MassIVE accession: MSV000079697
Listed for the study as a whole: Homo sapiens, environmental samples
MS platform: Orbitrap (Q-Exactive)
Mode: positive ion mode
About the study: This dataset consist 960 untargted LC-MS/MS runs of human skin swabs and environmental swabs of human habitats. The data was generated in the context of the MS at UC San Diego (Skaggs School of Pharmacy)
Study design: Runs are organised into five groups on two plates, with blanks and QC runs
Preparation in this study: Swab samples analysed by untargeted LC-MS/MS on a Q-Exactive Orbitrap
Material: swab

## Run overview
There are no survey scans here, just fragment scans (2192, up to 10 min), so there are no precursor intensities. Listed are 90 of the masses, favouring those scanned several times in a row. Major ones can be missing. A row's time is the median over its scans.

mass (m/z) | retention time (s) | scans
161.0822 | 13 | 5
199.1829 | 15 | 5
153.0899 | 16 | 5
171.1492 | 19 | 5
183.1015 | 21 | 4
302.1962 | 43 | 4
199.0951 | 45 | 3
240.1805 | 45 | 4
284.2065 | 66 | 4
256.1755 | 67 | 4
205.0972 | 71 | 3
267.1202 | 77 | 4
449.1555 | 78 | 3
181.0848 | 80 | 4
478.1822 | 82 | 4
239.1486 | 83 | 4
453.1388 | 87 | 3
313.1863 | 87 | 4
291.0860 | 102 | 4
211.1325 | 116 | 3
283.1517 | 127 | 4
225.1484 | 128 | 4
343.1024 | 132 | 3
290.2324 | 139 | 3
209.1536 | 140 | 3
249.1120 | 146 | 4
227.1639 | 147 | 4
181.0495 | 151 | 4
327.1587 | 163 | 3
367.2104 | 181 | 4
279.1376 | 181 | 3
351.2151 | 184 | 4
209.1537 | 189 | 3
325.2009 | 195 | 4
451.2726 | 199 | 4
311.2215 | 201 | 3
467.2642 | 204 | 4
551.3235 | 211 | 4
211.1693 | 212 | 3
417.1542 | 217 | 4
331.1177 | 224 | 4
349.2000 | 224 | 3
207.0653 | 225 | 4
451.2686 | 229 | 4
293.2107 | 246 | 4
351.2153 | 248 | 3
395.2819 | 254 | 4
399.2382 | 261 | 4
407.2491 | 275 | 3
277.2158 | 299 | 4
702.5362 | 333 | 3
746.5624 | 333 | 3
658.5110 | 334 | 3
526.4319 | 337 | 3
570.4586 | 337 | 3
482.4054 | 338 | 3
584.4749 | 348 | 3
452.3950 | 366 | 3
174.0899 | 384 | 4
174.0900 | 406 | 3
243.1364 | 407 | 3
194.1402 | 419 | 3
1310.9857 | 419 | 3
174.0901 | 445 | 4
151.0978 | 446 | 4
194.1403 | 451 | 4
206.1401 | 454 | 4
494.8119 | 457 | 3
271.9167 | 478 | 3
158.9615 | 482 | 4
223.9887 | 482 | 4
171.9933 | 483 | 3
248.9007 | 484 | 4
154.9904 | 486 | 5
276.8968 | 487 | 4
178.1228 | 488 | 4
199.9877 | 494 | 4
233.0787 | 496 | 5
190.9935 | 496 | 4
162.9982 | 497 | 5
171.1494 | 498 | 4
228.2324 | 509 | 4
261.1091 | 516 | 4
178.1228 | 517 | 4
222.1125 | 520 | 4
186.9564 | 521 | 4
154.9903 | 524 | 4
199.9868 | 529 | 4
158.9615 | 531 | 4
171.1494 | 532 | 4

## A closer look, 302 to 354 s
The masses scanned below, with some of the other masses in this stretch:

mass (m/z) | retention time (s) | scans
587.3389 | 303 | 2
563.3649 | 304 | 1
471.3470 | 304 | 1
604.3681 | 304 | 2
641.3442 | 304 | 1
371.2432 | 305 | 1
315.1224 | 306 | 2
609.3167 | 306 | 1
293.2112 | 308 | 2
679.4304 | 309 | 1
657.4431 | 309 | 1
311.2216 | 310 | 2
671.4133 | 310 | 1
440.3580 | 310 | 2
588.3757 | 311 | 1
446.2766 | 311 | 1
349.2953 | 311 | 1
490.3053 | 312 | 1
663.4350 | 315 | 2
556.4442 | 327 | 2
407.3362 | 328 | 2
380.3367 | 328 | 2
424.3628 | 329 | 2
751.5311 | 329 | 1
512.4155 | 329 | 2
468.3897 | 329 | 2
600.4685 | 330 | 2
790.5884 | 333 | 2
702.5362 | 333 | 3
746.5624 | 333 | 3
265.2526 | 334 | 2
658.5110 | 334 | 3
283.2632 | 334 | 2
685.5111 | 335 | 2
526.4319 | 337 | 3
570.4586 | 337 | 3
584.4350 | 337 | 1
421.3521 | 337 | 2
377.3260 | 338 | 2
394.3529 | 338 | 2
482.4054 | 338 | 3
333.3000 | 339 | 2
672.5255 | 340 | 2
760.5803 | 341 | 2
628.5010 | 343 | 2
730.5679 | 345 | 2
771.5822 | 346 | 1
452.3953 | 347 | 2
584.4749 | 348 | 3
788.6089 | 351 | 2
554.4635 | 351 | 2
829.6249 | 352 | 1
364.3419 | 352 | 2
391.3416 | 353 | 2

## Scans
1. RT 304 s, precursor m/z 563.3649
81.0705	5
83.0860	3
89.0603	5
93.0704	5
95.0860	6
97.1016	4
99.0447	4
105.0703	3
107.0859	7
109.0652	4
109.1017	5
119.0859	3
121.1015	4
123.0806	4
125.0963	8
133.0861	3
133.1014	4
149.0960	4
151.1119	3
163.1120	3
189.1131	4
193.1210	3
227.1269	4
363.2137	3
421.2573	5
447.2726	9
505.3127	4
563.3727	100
Low-mass fragments fit 163.1120 C11H15O+, 151.1119 C10H15O+, 149.0960 C10H13O+, 133.1014 C10H13+, 133.0861 C6H13O3+, 121.1015 C9H13+, 119.0859 C9H11+, 109.1017 C8H13+, 109.0652 C7H9O+, 107.0859 C8H11+, 105.0703 C8H9+, 99.0447 C5H7O2+, 97.1016 C7H13+, 95.0860 C7H11+, 93.0704 C7H9+, 89.0603 C4H9O2+, 83.0860 C6H11+, 81.0705 C6H9+. Formula: undetermined. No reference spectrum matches.

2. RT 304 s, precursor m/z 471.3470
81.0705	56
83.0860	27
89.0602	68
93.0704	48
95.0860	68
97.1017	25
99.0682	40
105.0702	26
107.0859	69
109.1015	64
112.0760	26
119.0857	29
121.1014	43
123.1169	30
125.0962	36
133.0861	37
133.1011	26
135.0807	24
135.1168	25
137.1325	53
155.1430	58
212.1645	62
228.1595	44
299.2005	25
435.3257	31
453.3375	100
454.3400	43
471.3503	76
Neutral losses: H2O to 453.3375, 2 H2O to 435.3257. Low-mass fragments fit 155.1430 C10H19O+, 137.1325 C10H17+, 135.1168 C10H15+, 135.0807 C9H11O+, 133.1011 C10H13+, 133.0861 C6H13O3+, 123.1169 C9H15+, 121.1014 C9H13+, 119.0857 C9H11+, 112.0760 C6H10NO+, 109.1015 C8H13+, 107.0859 C8H11+, 105.0702 C8H9+, 97.1017 C7H13+, 95.0860 C7H11+, 93.0704 C7H9+, 89.0602 C4H9O2+, 83.0860 C6H11+, 81.0705 C6H9+. Formula: undetermined. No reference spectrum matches.

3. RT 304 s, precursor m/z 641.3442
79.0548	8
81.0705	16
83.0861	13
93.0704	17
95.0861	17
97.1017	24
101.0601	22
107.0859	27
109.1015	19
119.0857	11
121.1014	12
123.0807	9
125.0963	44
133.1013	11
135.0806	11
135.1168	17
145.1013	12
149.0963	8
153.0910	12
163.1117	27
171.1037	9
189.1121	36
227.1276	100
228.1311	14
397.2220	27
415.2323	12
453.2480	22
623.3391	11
Low-mass fragments fit 163.1117 C11H15O+, 149.0963 C10H13O+, 145.1013 C11H13+, 135.1168 C10H15+, 135.0806 C9H11O+, 133.1013 C10H13+, 121.1014 C9H13+, 119.0857 C9H11+, 109.1015 C8H13+, 107.0859 C8H11+, 101.0601 C5H9O2+, 97.1017 C7H13+, 95.0861 C7H11+, 93.0704 C7H9+, 83.0861 C6H11+, 81.0705 C6H9+, 79.0548 C6H7+. Candidate ion formulas, none certain: C33H54O10P+ 0.31; C35H49N2O9+ 0.09. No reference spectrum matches.

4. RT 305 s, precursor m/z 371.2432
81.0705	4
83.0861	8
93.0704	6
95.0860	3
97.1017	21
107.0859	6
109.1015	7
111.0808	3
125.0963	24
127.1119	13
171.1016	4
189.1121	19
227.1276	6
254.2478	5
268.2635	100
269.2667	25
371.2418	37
Ion C20H35O6+, likely [M+H]+ of C20H34O6; structure open. Much of the strong signal is not assigned to this ion.

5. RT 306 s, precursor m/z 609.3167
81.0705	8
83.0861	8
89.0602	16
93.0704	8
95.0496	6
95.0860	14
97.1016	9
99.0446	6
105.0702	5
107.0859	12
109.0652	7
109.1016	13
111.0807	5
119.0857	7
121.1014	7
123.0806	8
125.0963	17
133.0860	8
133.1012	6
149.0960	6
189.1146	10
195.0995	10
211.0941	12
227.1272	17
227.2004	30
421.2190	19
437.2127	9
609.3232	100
Low-mass fragments fit 149.0960 C10H13O+, 133.1012 C10H13+, 133.0860 C6H13O3+, 121.1014 C9H13+, 119.0857 C9H11+, 111.0807 C7H11O+, 109.1016 C8H13+, 109.0652 C7H9O+, 107.0859 C8H11+, 105.0702 C8H9+, 99.0446 C5H7O2+, 97.1016 C7H13+, 95.0860 C7H11+, 95.0496 C6H7O+, 93.0704 C7H9+, 89.0602 C4H9O2+, 83.0861 C6H11+, 81.0705 C6H9+. Formula: undetermined. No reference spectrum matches.

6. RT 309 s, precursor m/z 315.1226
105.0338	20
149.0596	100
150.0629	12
[M+H]+ of C18H18O5; probably Diethylene glycol dibenzoate, O=C(OCCOCCOC(=O)c1ccccc1)c1ccccc1 or a near isomer. Estimated probability 0.89.
Structure candidates for C18H18O5 [M+H]+, most likely first: Diethylene glycol dibenzoate, O=C(OCCOCCOC(=O)c1ccccc1)c1ccccc1, p=42% | other, p=58%
Fragment ions: 105.0338 = C7H5O+ | 149.0596 = C9H9O2+

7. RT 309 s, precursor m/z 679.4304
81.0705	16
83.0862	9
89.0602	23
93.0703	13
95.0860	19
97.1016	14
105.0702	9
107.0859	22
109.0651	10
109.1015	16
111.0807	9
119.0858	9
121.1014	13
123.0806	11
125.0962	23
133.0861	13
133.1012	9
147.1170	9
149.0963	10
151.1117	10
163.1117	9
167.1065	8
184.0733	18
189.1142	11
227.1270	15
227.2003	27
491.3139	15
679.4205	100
Low-mass fragments fit 163.1117 C11H15O+, 151.1117 C10H15O+, 149.0963 C10H13O+, 147.1170 C11H15+, 133.1012 C10H13+, 133.0861 C6H13O3+, 121.1014 C9H13+, 119.0858 C9H11+, 111.0807 C7H11O+, 109.1015 C8H13+, 109.0651 C7H9O+, 107.0859 C8H11+, 105.0702 C8H9+, 97.1016 C7H13+, 95.0860 C7H11+, 93.0703 C7H9+, 89.0602 C4H9O2+, 83.0862 C6H11+, 81.0705 C6H9+. Formula: undetermined. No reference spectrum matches.

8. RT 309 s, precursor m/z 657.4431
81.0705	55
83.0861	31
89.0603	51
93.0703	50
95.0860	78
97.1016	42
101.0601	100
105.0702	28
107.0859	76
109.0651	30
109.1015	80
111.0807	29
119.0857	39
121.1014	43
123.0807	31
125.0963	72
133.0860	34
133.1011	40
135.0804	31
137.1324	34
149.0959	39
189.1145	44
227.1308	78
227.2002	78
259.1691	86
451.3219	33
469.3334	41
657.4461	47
[M+H]+ of C32H64O13; best candidate, uncertain: CCCCCCCCCC(=O)OCCOCCOCCOCCOCCOCCOCCOCCOCCOCCOCCO. This scan alone may not settle the call. Estimated probability 0.62.
Structure candidates for C32H64O13 [M+H]+, most likely first: CCCCCCCCCC(=O)OCCOCCOCCOCCOCCOCCOCCOCCOCCOCCOCCO, p=62% | other, p=38%
Fragment ions: 81.0705 = C6H9+ | 83.0861 = C6H11+ | 89.0603 = C4H9O2+ | 93.0703 = C7H9+ | 95.0860 = C7H11+ | 97.1016 = C7H13+ | 101.0601 = C5H9O2+ | 105.0702 = C8H9+ | 107.0859 = C8H11+ | 109.0651 = C7H9O+ | 109.1015 = C8H13+ | 111.0807 = C7H11O+ | 119.0857 = C9H11+ | 121.1014 = C9H13+ | 133.0860 = C6H13O3+ | 133.1011 = C10H13+ | 135.0804 = C9H11O+ | 137.1324 = C10H17+ | 149.0959 = C10H13O+ | 227.2002 = C14H27O2+ | 259.1691 = C17H23O2+ | 657.4461 = C32H65O13+ (precursor)

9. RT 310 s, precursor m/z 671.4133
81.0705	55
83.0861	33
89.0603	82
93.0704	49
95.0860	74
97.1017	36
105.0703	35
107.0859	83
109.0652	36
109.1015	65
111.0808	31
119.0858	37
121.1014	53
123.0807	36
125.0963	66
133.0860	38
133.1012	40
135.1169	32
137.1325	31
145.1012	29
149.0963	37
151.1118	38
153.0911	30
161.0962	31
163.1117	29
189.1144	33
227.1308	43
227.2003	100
Ion formula probably C35H55N6O7+. The call may need more than this one scan. Estimated probability 0.61.
Structure candidates for C35H54N6O7 [M+H]+, most likely first: CC(C)CC(NC(=O)C(Cc1ccccc1)NC(=O)C1CCCN1C(=O)C1CCCN1C(=O)C(NC(=O)C(N)C(C)C)C(C)C)C(=O)O, p=13% | other, p=87%
Fragment ions: 81.0705 = C6H9+ | 83.0861 = C6H11+ | 93.0704 = C7H9+ | 95.0860 = C7H11+ | 97.1017 = C7H13+ | 105.0703 = C8H9+ | 107.0859 = C8H11+ | 109.0652 = C7H9O+ | 109.1015 = C8H13+ | 111.0808 = C7H11O+ | 119.0858 = C9H11+ | 121.1014 = C9H13+ | 133.1012 = C10H13+ | 135.1169 = C10H15+ | 137.1325 = C10H17+ | 145.1012 = C11H13+ | 149.0963 = C10H13O+ | 151.1118 = C10H15O+ | 153.0911 = C9H13O2+ | 161.0962 = C11H13O+ | 163.1117 = C11H15O+ | 189.1144 = C10H13N4+ | 227.1308 = C15H17NO+• | 227.2003 = C14H27O2+

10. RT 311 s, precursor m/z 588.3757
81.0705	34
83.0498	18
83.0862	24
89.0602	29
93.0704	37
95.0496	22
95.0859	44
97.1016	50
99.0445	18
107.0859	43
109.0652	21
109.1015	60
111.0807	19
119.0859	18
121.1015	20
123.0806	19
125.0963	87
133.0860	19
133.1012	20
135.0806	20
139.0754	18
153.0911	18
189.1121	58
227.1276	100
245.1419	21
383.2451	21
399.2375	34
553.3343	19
Ion formula probably C30H54NO10+. Estimated probability 0.55.
Fragment ions: 81.0705 = C6H9+ | 83.0498 = C5H7O+ | 83.0862 = C6H11+ | 89.0602 = C4H9O2+ | 93.0704 = C7H9+ | 95.0496 = C6H7O+ | 95.0859 = C7H11+ | 97.1016 = C7H13+ | 99.0445 = C5H7O2+ | 107.0859 = C8H11+ | 109.0652 = C7H9O+ | 109.1015 = C8H13+ | 111.0807 = C7H11O+ | 119.0859 = C9H11+ | 121.1015 = C9H13+ | 133.0860 = C6H13O3+ | 133.1012 = C10H13+ | 135.0806 = C9H11O+ | 139.0754 = C8H11O2+ | 153.0911 = C9H13O2+ | 189.1121 = C9H17O4+ | 227.1276 = C12H19O4+ | 245.1419 = C15H19NO2+• | 399.2375 = C21H35O7+

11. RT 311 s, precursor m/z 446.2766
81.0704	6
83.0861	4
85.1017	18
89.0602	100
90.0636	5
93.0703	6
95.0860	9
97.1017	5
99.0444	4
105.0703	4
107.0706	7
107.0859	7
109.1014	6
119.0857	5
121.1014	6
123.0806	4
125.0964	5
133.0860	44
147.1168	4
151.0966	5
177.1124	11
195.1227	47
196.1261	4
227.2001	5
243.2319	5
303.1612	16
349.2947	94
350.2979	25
Ion formula probably C19H44NO8S+. This scan alone may not settle the call. Estimated probability 0.67.
Structure candidates for C19H40O8S [M+NH4]+, most likely first: CCCCCCCCCCCOCCOCCOCCOCCOS(=O)(=O)O, p=37% | other, p=63%
Fragment ions: 81.0704 = C6H9+ | 83.0861 = C6H11+ | 85.1017 = C6H13+ | 89.0602 = C4H9O2+ | 93.0703 = C7H9+ | 95.0860 = C7H11+ | 97.1017 = C7H13+ | 99.0444 = C5H7O2+ | 105.0703 = C8H9+ | 107.0706 = C4H11O3+ | 107.0859 = C8H11+ | 109.1014 = C8H13+ | 119.0857 = C9H11+ | 121.1014 = C9H13+ | 133.0860 = C6H13O3+ | 147.1168 = C11H15+ | 151.0966 = C6H15O4+ | 177.1124 = C8H17O4+ | 195.1227 = C8H19O5+ | 227.2001 = C14H27O2+ | 243.2319 = C15H31O2+ | 349.2947 = C19H41O5+ (H3NO3S lost)

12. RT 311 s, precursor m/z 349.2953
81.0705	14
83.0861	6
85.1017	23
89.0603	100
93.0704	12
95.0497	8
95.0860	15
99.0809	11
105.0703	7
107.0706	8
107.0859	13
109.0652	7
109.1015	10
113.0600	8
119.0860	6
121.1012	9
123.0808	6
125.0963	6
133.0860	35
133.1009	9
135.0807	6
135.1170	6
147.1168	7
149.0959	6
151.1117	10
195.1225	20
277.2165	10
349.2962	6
[M+H]+ of C19H40O5; a weak lead is 2-[2-[2-(2-undecoxyethoxy)ethoxy]ethoxy]ethanol, CCCCCCCCCCCOCCOCCOCCOCCO or something close to it. Estimated probability 0.51. Likely class: Organooxygen compounds.
Fragment ions: 81.0705 = C6H9+ | 83.0861 = C6H11+ | 85.1017 = C6H13+ | 93.0704 = C7H9+ | 95.0497 = C6H7O+ | 95.0860 = C7H11+ | 99.0809 = C6H11O+ | 105.0703 = C8H9+ | 107.0706 = C4H11O3+ | 107.0859 = C8H11+ | 109.0652 = C7H9O+ | 109.1015 = C8H13+ | 113.0600 = C6H9O2+ | 119.0860 = C9H11+ | 121.1012 = C9H13+ | 133.1009 = C10H13+ | 135.0807 = C9H11O+ | 135.1170 = C10H15+ | 147.1168 = C11H15+ | 149.0959 = C10H13O+ | 151.1117 = C10H15O+ | 195.1225 = C8H19O5+ | 349.2962 = C19H41O5+ (precursor)

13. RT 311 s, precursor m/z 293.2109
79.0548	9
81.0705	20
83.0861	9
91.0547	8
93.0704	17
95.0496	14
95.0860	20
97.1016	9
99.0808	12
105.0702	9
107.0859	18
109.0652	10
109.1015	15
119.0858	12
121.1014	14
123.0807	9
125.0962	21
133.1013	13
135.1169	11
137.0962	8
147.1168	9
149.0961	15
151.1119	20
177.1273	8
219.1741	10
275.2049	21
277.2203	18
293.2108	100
The ion is C18H29O3+. Estimated probability 1.00. Likely class: Fatty Acyls.
Fragment ions: 79.0548 = C6H7+ | 81.0705 = C6H9+ | 83.0861 = C6H11+ | 91.0547 = C7H7+ | 93.0704 = C7H9+ | 95.0496 = C6H7O+ | 95.0860 = C7H11+ | 97.1016 = C7H13+ | 99.0808 = C6H11O+ | 105.0702 = C8H9+ | 107.0859 = C8H11+ | 109.0652 = C7H9O+ | 109.1015 = C8H13+ | 119.0858 = C9H11+ | 121.1014 = C9H13+ | 133.1013 = C10H13+ | 135.1169 = C10H15+ | 137.0962 = C9H13O+ | 147.1168 = C11H15+ | 149.0961 = C10H13O+ | 151.1119 = C10H15O+ | 177.1273 = C12H17O+ | 219.1741 = C15H23O+ (C3H6O2 lost) | 293.2108 = C18H29O3+ (precursor)

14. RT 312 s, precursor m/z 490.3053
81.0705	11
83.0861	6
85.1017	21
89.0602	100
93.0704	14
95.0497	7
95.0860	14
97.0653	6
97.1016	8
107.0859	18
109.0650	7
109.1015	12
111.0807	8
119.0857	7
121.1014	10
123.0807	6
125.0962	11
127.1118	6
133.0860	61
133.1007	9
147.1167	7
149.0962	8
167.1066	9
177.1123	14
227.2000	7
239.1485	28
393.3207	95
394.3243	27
Ion C21H48NO9S+, likely [M+NH4]+ of C21H44O9S; structure open. Estimated probability 0.85. Likely class: Organic sulfuric acids and derivatives. This scan alone may not settle the call.
Structure candidates for C21H44O9S [M+NH4]+, most likely first: CCCCCCCCCCCOCCOCCOCCOCCOCCOS(=O)(=O)O (in silico), p=15% | other, p=85%
Fragment ions: 81.0705 = C6H9+ | 83.0861 = C6H11+ | 85.1017 = C6H13+ | 89.0602 = C4H9O2+ | 93.0704 = C7H9+ | 95.0497 = C6H7O+ | 95.0860 = C7H11+ | 97.0653 = C6H9O+ | 97.1016 = C7H13+ | 107.0859 = C8H11+ | 109.0650 = C7H9O+ | 109.1015 = C8H13+ | 111.0807 = C7H11O+ | 119.0857 = C9H11+ | 121.1014 = C9H13+ | 127.1118 = C8H15O+ | 133.0860 = C6H13O3+ | 133.1007 = C10H13+ | 147.1167 = C11H15+ | 149.0962 = C10H13O+ | 167.1066 = C10H15O2+ | 177.1123 = C8H17O4+ | 227.2000 = C14H27O2+ | 239.1485 = C10H23O6+ | 393.3207 = C21H45O6+ (H3NO3S lost)

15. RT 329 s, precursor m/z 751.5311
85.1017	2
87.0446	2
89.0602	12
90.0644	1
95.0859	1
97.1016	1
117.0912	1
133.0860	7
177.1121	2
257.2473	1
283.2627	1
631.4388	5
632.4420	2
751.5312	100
Low-mass fragments fit 133.0860 C6H13O3+, 117.0912 C6H13O2+, 97.1016 C7H13+, 89.0602 C4H9O2+, 87.0446 C4H7O2+, 85.1017 C6H13+. Candidate ion formulas, none certain: C38H75N2O12+ 0.13. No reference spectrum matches.

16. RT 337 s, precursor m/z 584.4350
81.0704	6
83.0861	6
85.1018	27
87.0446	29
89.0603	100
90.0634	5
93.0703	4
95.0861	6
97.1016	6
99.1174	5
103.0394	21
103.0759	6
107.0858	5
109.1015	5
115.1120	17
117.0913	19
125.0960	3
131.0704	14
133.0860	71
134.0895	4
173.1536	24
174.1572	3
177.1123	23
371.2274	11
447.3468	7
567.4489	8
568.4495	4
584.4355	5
Ion C29H62NO10+, likely [M+NH4]+ of C29H58O10; structure open. Estimated probability 0.90. Likely class: Carboxylic acids and derivatives.
Structure candidates for C29H58O10 [M+NH4]+, most likely first: CCCCCCCCCCCCCOCCOCCOCCOCCOCCOCCOCCOCC(=O)O, p=41% | other, p=59%
Fragment ions: 81.0704 = C6H9+ | 83.0861 = C6H11+ | 85.1018 = C6H13+ | 87.0446 = C4H7O2+ | 89.0603 = C4H9O2+ | 93.0703 = C7H9+ | 95.0861 = C7H11+ | 97.1016 = C7H13+ | 99.1174 = C7H15+ | 103.0394 = C4H7O3+ | 103.0759 = C5H11O2+ | 107.0858 = C8H11+ | 109.1015 = C8H13+ | 115.1120 = C7H15O+ | 117.0913 = C6H13O2+ | 131.0704 = C6H11O3+ | 133.0860 = C6H13O3+ | 173.1536 = C10H21O2+ | 177.1123 = C8H17O4+ | 371.2274 = C16H35O9+ | 584.4355 = C29H62NO10+ (precursor)

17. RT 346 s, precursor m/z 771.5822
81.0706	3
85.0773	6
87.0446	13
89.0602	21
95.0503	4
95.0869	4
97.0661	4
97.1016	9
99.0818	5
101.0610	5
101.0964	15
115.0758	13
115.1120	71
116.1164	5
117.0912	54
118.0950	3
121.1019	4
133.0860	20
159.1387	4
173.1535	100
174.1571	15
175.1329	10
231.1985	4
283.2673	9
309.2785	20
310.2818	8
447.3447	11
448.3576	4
Ion C40H83O13+, likely [M+H]+ of C40H82O13; structure open. Estimated probability 0.80. Likely class: Organooxygen compounds.
Structure candidates for C40H82O13 [M+H]+, most likely first: CCCCOC(C)COC(C)COC(C)COC(C)COC(C)COC(C)COC(C)COC(C)COC(C)COC(C)COC(C)COC(C)CO, p=16% | CCCCOCC(C)OCC(C)OCC(C)OCC(C)OCC(C)OCC(C)OCC(C)OCC(C)OCC(C)OCC(C)OCC(C)OCC(C)O, p=15% | CCCCOCCCOCCCOCCCOCCCOCCCOCCCOCCCOCCCOCCCOCCCOCCCOCCCO, p=4% | other, p=65%
Fragment ions: 87.0446 = C4H7O2+ | 89.0602 = C4H9O2+ | 97.1016 = C7H13+ | 101.0964 = C6H13O+ | 115.0758 = C6H11O2+ | 115.1120 = C7H15O+ | 117.0912 = C6H13O2+ | 133.0860 = C6H13O3+ | 173.1535 = C10H21O2+ | 175.1329 = C9H19O3+ | 309.2785 = C20H37O2+

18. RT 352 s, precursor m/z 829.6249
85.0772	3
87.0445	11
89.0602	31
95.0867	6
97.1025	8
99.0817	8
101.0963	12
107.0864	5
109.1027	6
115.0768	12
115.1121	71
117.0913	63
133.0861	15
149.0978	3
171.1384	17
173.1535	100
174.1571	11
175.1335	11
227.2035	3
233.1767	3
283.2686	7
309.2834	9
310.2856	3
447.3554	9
Ion formula probably C43H89O14+. This ion alone may not settle the call. Estimated probability 0.82.
Fragment ions: 87.0445 = C4H7O2+ | 89.0602 = C4H9O2+ | 101.0963 = C6H13O+ | 107.0864 = C8H11+ | 115.1121 = C7H15O+ | 117.0913 = C6H13O2+ | 133.0861 = C6H13O3+ | 171.1384 = C10H19O2+ | 173.1535 = C10H21O2+ | 175.1335 = C9H19O3+

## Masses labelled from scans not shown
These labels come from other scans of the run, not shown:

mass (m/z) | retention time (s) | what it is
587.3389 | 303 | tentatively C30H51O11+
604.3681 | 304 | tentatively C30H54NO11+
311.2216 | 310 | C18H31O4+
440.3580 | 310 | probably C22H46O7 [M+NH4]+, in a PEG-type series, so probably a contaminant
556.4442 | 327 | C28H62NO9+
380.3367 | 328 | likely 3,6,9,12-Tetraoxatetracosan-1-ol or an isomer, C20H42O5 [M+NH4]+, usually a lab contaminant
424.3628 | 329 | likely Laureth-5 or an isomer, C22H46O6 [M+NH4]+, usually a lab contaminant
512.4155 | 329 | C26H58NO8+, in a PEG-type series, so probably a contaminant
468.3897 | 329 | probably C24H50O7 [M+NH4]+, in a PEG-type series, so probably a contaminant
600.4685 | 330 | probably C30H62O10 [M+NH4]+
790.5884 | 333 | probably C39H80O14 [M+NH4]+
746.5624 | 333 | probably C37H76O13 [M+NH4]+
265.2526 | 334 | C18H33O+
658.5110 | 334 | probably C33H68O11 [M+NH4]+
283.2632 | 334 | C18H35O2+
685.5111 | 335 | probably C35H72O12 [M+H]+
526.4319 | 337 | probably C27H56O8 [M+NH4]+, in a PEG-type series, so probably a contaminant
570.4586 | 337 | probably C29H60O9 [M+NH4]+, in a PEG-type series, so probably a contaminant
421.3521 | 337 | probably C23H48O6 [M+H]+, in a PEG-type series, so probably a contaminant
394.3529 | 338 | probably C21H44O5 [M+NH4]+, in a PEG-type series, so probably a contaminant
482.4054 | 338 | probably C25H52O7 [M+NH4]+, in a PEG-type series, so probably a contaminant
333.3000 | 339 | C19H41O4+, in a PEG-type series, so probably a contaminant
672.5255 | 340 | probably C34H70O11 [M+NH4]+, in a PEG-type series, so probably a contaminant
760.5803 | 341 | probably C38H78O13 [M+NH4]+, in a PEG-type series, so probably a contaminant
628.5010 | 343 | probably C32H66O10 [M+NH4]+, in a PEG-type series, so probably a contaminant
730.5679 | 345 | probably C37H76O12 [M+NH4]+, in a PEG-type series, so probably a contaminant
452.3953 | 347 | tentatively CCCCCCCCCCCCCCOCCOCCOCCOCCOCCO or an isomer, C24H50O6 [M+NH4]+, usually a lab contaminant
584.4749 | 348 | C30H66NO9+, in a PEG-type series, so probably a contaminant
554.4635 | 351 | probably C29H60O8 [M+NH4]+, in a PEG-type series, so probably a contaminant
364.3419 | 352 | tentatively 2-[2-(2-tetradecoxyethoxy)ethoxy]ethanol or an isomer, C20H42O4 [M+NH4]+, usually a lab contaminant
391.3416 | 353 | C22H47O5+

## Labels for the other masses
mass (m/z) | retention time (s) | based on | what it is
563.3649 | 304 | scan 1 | unassigned
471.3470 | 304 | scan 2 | unassigned
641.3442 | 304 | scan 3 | unassigned
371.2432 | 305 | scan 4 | probably C20H34O6 [M+H]+ (the spectrum may be mixed)
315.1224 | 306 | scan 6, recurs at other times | likely Diethylene glycol dibenzoate or an isomer, C18H18O5 [M+H]+, usually a lab contaminant (perhaps background, or a peak's tail)
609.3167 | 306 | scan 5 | unassigned
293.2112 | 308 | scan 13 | C18H29O3+
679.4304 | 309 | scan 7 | unassigned
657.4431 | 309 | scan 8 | tentatively CCCCCCCCCC(=O)OCCOCCOCCOCCOCCOCCOCCOCCOCCOCCOCCO, C32H64O13 [M+H]+, usually a lab contaminant
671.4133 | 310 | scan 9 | tentatively C35H55N6O7+
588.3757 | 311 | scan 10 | tentatively C30H54NO10+
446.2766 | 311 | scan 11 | tentatively C19H44NO8S+
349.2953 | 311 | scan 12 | tentatively 2-[2-[2-(2-undecoxyethoxy)ethoxy]ethoxy]ethanol or an isomer, C19H40O5 [M+H]+, usually a lab contaminant
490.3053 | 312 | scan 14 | probably C21H44O9S [M+NH4]+
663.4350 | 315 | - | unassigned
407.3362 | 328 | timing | probably [M+H]+ of the molecule that gives 424.3628 (likely Laureth-5 or an isomer), usually a lab contaminant
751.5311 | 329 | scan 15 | unassigned
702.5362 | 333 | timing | probably [M+NH4]+ of the molecule that gives 685.5111 (C35H72O12)
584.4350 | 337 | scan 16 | probably C29H58O10 [M+NH4]+
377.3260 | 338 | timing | probably [M+H]+ of the molecule that gives 394.3529 (C21H44O5), in a PEG-type series, so probably a contaminant
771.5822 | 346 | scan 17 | probably C40H82O13 [M+H]+
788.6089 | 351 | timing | probably [M+NH4]+ of the molecule that gives 771.5822 (C40H82O13)
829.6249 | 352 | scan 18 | tentatively C43H89O14+

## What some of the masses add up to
- At 329 s, 2 masses probably come from one molecule, likely Laureth-5 or an isomer (C22H46O6), usually a lab contaminant: 424.3628 [M+NH4]+ and 407.3362 [M+H]+.
- At 335 s, 2 masses probably come from one molecule, C35H72O12: 685.5111 [M+H]+ and 702.5362 [M+NH4]+.
- At 338 s, 2 masses probably come from one molecule, C21H44O5, in a PEG-type series, so probably a contaminant: 394.3529 [M+NH4]+ and 377.3260 [M+H]+.
- At 346 s, 2 masses probably come from one molecule, C40H82O13: 771.5822 [M+H]+ and 788.6089 [M+NH4]+.